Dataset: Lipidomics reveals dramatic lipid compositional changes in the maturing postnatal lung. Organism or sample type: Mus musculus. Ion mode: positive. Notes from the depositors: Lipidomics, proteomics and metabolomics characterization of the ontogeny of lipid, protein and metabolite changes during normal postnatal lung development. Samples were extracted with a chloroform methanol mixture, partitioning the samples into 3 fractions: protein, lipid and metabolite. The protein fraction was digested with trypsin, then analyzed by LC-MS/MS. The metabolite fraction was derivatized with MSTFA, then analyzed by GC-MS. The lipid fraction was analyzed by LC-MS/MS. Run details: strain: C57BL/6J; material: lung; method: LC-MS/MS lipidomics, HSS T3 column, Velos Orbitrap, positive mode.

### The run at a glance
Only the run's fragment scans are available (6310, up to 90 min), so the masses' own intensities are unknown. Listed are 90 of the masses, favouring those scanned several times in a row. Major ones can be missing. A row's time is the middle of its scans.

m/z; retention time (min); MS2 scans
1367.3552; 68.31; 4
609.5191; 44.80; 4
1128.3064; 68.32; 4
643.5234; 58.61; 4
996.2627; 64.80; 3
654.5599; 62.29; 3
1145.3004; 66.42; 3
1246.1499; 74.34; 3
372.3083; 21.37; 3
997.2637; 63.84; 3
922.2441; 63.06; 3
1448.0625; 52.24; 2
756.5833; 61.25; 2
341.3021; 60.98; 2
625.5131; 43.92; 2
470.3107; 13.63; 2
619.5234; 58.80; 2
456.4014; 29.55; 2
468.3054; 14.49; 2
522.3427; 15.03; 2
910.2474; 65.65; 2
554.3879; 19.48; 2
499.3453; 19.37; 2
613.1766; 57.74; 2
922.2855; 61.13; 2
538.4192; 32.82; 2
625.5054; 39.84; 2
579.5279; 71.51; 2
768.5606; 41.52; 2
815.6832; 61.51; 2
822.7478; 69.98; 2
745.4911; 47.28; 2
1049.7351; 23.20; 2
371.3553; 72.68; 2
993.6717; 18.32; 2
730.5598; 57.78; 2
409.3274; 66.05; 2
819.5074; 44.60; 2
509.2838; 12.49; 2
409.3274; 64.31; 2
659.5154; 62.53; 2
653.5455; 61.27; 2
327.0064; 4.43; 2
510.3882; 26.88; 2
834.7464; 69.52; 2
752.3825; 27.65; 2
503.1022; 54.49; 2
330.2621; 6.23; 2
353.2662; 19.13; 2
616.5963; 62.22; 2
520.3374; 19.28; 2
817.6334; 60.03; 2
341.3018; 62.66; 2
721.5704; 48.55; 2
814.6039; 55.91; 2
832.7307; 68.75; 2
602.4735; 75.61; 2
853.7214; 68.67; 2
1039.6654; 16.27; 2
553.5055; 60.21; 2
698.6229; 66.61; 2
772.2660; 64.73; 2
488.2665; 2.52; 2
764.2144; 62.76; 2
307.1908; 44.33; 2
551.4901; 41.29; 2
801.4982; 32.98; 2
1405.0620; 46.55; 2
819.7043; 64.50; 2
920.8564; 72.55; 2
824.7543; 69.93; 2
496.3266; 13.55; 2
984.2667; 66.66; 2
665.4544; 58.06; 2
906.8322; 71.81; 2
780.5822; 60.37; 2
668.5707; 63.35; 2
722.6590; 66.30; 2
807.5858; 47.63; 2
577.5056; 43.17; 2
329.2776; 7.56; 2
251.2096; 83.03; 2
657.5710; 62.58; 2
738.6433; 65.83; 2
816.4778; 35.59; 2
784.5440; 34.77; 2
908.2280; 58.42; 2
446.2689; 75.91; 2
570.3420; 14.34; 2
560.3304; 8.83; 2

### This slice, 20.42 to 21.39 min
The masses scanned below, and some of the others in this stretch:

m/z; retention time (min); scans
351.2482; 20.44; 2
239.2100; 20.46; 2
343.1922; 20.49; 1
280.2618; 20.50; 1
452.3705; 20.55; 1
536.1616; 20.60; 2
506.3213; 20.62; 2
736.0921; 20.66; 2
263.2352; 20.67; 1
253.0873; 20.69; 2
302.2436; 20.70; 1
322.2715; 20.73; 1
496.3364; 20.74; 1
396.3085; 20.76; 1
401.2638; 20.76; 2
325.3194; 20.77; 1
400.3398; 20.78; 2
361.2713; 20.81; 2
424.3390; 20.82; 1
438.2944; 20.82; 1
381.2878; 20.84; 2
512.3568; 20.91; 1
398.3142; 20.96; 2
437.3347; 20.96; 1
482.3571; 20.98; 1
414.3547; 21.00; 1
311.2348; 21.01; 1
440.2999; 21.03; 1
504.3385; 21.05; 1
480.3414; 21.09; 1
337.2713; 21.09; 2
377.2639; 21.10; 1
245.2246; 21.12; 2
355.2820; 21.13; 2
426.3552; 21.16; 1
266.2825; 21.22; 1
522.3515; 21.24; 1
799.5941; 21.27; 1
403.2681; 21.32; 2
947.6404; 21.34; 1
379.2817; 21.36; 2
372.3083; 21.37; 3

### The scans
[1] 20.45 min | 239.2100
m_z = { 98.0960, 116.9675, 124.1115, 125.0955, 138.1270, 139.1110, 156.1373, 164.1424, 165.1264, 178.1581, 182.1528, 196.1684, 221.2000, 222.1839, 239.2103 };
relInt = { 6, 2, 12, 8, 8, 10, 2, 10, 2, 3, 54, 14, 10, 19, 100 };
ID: Ion C14H27N2O+, likely [M+H]+ of C14H26N2O; structure open. Estimated probability 0.72.
Assigned peaks:
- 98.0960 C6H12N+
- 124.1115 C8H14N+
- 125.0955 C8H13O+
- 138.1270 C9H16N+
- 139.1110 C9H15O+
- 164.1424 C11H18N+ loss of C3H9NO
- 165.1264 C11H17O+ loss of C3H10N2
- 178.1581 C12H20N+ loss of C2H7NO
- 182.1528 C11H20NO+ loss of C3H7N
- 196.1684 C12H22NO+ loss of C2H5N
- 221.2000 C14H25N2+ loss of H2O
- 222.1839 C14H24NO+ loss of NH3
- 239.2103 precursor

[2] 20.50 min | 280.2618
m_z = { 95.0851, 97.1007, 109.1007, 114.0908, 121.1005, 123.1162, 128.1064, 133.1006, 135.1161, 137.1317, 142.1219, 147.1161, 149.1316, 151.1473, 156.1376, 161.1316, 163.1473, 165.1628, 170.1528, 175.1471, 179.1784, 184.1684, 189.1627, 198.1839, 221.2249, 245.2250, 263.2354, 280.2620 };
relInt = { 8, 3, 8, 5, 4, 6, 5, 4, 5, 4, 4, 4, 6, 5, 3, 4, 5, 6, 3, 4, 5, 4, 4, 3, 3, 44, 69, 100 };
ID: The ion is C18H34NO+. Estimated probability 1.00. Class: Fatty Acyls.
Assigned peaks:
- 95.0851 C7H11+
- 97.1007 C7H13+
- 109.1007 C8H13+
- 114.0908 C6H12NO+
- 121.1005 C9H13+
- 123.1162 C9H15+
- 128.1064 C7H14NO+
- 133.1006 C10H13+
- 135.1161 C10H15+
- 137.1317 C10H17+
- 142.1219 C8H16NO+
- 147.1161 C11H15+
- 149.1316 C11H17+
- 151.1473 C11H19+
- 156.1376 C9H18NO+
- 163.1473 C12H19+
- 165.1628 C12H21+
- 170.1528 C10H20NO+
- 179.1784 C13H23+
- 184.1684 C11H22NO+ loss of C7H12
- 198.1839 C12H24NO+ loss of C6H10
- 245.2250 C18H29+ loss of H2O + NH3
- 263.2354 C18H31O+ loss of NH3
- 280.2620 precursor

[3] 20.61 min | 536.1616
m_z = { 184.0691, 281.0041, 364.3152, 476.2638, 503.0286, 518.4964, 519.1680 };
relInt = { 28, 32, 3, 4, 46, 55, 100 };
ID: Reads as siloxane background ion. A better scan would help confirm this. Estimated probability 0.93.

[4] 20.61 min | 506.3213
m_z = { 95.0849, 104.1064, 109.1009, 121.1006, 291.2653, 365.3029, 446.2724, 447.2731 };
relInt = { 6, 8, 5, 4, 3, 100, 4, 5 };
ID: Level 3: LPE 20:2 | C25H48NO7P | [M+H]+. Double-bond position and branching are not determined.
Assigned peaks:
- 95.0849 C7H11+
- 109.1009 C8H13+
- 365.3029 C23H41O3+

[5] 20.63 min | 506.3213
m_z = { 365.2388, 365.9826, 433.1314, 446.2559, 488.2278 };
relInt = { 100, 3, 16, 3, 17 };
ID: The ion is C25H49NO7P+. A better scan would help confirm this.

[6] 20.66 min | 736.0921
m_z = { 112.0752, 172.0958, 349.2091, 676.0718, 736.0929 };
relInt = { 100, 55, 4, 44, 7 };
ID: Mass differences fit C2H4O2 to 676.0718. Small ions: 112.0752 C6H10NO+. Candidate ion formulas, none certain: C23H31NO24P+, score 0.34; C22H30N3O23S+, score 0.11. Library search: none.

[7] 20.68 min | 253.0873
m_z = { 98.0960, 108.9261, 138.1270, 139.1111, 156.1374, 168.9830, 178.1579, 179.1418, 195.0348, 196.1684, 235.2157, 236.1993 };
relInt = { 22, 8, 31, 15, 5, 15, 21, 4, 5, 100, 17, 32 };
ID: Small ions: 139.1111 C9H15O+. No formula scored well. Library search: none.

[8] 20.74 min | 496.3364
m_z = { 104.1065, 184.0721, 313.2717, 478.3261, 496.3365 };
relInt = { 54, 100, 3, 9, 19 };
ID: [M+H]+ of LPC 16:0, C24H50NO7P (rule-based lipid annotation).
Assigned peaks:
- 104.1065 C5H14NO+
- 184.0721 C5H15NO4P+
- 478.3261 C24H49NO6P+ loss of H2O
- 496.3365 precursor

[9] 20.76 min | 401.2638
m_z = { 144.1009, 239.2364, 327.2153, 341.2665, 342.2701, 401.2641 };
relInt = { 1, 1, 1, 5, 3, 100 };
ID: Tentatively the lipid MG 20:4 (C23H38O4, [M+Na]+). This ion alone may not settle the call. Estimated probability 0.78.
Assigned peaks:
- 239.2364 C16H31O+
- 341.2665 C20H37O4+ loss of C3HNa
- 401.2641 precursor

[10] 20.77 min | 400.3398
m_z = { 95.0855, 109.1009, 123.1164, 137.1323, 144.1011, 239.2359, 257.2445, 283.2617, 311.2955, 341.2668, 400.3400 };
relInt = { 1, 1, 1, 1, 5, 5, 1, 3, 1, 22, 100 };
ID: The ion is C23H46NO4+. Estimated probability 1.00.
Assigned peaks:
- 95.0855 C7H11+
- 123.1164 C9H15+
- 144.1011 C7H14NO2+
- 239.2359 C16H31O+
- 283.2617 C18H35O2+
- 341.2668 C20H37O4+ loss of C3H9N
- 400.3400 precursor

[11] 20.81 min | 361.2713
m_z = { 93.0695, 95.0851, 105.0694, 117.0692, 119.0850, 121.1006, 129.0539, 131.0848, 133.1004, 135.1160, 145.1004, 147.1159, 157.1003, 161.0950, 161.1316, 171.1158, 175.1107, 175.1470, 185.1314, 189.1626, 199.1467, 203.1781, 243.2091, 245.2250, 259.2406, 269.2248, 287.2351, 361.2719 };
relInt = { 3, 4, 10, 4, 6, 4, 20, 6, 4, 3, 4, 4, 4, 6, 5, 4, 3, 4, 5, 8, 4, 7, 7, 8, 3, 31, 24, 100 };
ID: The ion is C23H37O3+. Estimated probability 1.00.
Assigned peaks:
- 93.0695 C7H9+
- 95.0851 C7H11+
- 105.0694 C8H9+
- 117.0692 C9H9+
- 119.0850 C9H11+
- 121.1006 C9H13+
- 129.0539 C6H9O3+
- 131.0848 C10H11+
- 133.1004 C10H13+
- 135.1160 C10H15+
- 145.1004 C11H13+
- 147.1159 C11H15+
- 157.1003 C12H13+
- 161.0950 C11H13O+
- 161.1316 C12H17+
- 171.1158 C13H15+
- 175.1107 C12H15O+
- 175.1470 C13H19+
- 185.1314 C14H17+
- 189.1626 C14H21+
- 199.1467 C15H19+
- 203.1781 C15H23+
- 243.2091 C18H27+
- 245.2250 C18H29+
- 259.2406 C19H31+
- 269.2248 C20H29+ loss of C3H8O3
- 287.2351 C20H31O+ loss of C3H6O2
- 361.2719 precursor

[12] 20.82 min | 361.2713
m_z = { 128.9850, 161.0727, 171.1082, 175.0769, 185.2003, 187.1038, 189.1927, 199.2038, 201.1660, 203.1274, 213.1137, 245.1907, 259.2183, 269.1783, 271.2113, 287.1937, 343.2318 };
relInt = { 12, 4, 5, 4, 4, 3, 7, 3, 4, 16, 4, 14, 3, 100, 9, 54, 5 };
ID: Ion formula probably C23H37O3+. A better scan would help confirm this. Much of the strong signal is not assigned to this ion.

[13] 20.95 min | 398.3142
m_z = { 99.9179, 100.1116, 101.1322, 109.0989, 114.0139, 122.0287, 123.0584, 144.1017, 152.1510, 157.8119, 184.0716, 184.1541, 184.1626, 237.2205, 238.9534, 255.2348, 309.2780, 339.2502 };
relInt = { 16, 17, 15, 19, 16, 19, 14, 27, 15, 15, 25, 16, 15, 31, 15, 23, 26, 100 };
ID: Small ions: 144.1017 C7H14NO2+, 101.1322 C7H17+, 100.1116 C6H14N+. No formula scored well. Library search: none.

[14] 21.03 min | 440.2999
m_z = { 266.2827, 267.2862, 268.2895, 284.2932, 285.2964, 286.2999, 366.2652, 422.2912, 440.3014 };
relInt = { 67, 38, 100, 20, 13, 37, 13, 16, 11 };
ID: Ion formula probably C21H45NO6P+. The selected precursor is its M+2 isotope peak.

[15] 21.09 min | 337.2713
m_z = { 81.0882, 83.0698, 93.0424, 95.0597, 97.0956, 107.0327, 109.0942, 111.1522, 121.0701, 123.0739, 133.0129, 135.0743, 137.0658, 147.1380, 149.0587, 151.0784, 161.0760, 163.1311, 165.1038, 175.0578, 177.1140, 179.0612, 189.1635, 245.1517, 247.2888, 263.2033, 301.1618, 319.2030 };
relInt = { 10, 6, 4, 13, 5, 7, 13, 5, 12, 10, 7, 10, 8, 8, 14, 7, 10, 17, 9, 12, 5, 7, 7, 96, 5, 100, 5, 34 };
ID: Ion formula probably C21H37O3+. Much of the strong signal is not assigned to this ion.

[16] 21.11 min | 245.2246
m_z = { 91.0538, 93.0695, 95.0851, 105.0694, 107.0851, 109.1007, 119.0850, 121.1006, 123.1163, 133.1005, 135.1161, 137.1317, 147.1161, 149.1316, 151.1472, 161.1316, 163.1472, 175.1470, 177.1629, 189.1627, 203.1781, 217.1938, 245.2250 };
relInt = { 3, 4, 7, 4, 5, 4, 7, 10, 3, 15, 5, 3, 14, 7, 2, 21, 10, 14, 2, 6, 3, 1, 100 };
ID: The ion is C18H29+. Estimated probability 1.00.
Assigned peaks:
- 91.0538 C7H7+
- 93.0695 C7H9+
- 95.0851 C7H11+
- 105.0694 C8H9+
- 107.0851 C8H11+
- 109.1007 C8H13+
- 119.0850 C9H11+
- 121.1006 C9H13+
- 123.1163 C9H15+
- 133.1005 C10H13+
- 135.1161 C10H15+
- 137.1317 C10H17+
- 147.1161 C11H15+ loss of C7H14
- 149.1316 C11H17+ loss of C7H12
- 151.1472 C11H19+ loss of C7H10
- 161.1316 C12H17+ loss of C6H12
- 163.1472 C12H19+ loss of C6H10
- 175.1470 C13H19+ loss of C5H10
- 177.1629 C13H21+ loss of C5H8
- 189.1627 C14H21+ loss of C4H8
- 203.1781 C15H23+ loss of C3H6
- 217.1938 C16H25+ loss of C2H4
- 245.2250 precursor

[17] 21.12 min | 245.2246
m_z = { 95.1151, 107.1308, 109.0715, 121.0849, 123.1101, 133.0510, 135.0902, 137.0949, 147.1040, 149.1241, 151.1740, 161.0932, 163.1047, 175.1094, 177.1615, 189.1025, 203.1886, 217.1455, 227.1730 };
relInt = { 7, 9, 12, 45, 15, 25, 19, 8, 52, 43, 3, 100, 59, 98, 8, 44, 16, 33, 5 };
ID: The ion is C18H29+. A better scan would help confirm this. Much of the strong signal is not assigned to this ion.

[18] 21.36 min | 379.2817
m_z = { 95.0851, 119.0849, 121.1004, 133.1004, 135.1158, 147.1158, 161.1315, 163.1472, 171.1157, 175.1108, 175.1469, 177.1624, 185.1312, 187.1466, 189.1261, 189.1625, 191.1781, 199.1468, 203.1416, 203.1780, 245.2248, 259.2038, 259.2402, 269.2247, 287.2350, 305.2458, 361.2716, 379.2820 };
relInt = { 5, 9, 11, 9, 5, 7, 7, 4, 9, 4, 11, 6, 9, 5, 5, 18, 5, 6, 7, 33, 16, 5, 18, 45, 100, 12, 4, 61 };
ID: Ion C23H39O4+, likely [M+H]+ of C23H38O4; structure open. Estimated probability 1.00. Class: Glycerolipids.
Assigned peaks:
- 95.0851 C7H11+
- 119.0849 C9H11+
- 121.1004 C9H13+
- 133.1004 C10H13+
- 135.1158 C10H15+
- 147.1158 C11H15+
- 161.1315 C12H17+
- 163.1472 C12H19+
- 171.1157 C13H15+
- 175.1108 C12H15O+
- 175.1469 C13H19+
- 177.1624 C13H21+
- 185.1312 C14H17+
- 187.1466 C14H19+
- 189.1261 C13H17O+
- 189.1625 C14H21+
- 191.1781 C14H23+
- 199.1468 C15H19+
- 203.1416 C14H19O+
- 203.1780 C15H23+
- 245.2248 C18H29+
- 259.2038 C18H27O+
- 259.2402 C19H31+
- 269.2247 C20H29+
- 287.2350 C20H31O+ loss of C3H8O3
- 305.2458 C20H33O2+ loss of C3H6O2
- 361.2716 C23H37O3+ loss of H2O
- 379.2820 precursor

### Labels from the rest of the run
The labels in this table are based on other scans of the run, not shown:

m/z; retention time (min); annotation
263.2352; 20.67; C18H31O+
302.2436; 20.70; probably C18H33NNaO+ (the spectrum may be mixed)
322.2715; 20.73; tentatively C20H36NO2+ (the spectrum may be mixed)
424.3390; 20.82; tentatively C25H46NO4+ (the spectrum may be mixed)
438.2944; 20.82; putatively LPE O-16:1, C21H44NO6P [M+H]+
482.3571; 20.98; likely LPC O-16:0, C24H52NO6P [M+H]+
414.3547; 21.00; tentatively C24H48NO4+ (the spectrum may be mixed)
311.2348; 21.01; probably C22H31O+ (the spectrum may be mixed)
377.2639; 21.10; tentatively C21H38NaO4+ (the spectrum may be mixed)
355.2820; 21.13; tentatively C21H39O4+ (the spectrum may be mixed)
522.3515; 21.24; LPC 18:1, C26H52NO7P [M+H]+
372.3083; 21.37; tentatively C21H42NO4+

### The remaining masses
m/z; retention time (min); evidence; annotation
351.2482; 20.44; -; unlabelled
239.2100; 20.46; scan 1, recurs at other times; probably C14H26N2O [M+H]+ (perhaps background, or a peak's tail)
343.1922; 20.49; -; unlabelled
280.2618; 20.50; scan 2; C18H34NO+
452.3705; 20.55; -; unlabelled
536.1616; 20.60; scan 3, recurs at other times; probably a siloxane background ion (perhaps background, or a peak's tail)
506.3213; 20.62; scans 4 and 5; LPE 20:2, C25H48NO7P [M+H]+
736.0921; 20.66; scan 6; unlabelled
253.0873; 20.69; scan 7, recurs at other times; unlabelled (perhaps background, or a peak's tail)
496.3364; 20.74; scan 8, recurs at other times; LPC 16:0, C24H50NO7P [M+H]+ (perhaps background, or a peak's tail)
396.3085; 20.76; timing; probably [M+NH4]+ of the molecule that gives 401.2638 (tentatively MG 20:4)
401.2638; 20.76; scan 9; tentatively MG 20:4, C23H38O4 [M+Na]+
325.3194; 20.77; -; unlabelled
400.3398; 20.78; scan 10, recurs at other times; C23H46NO4+ (perhaps background, or a peak's tail)
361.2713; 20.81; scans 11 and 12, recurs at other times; C23H37O3+ (perhaps background, or a peak's tail)
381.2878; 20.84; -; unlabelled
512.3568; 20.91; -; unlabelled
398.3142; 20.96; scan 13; unlabelled
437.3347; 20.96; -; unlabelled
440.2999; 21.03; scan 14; perhaps an isotope peak of C21H45NO6P+
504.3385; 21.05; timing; probably [M+Na]+ of the molecule that gives 482.3571 (likely LPC O-16:0)
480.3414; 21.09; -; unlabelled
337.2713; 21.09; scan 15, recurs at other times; tentatively C21H37O3+ (the spectrum may be mixed) (perhaps background, or a peak's tail)
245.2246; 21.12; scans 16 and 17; C18H29+
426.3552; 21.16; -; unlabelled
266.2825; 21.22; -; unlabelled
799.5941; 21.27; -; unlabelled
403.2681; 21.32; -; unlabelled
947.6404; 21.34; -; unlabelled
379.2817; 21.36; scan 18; probably C23H38O4 [M+H]+

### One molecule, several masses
- At 20.76 min, 2 masses probably come from one molecule, tentatively MG 20:4 (C23H38O4): 401.2638 [M+Na]+ and 396.3085 [M+NH4]+.
- At 20.98 min, 2 masses probably come from one molecule, likely LPC O-16:0 (C24H52NO6P): 482.3571 [M+H]+ and 504.3385 [M+Na]+.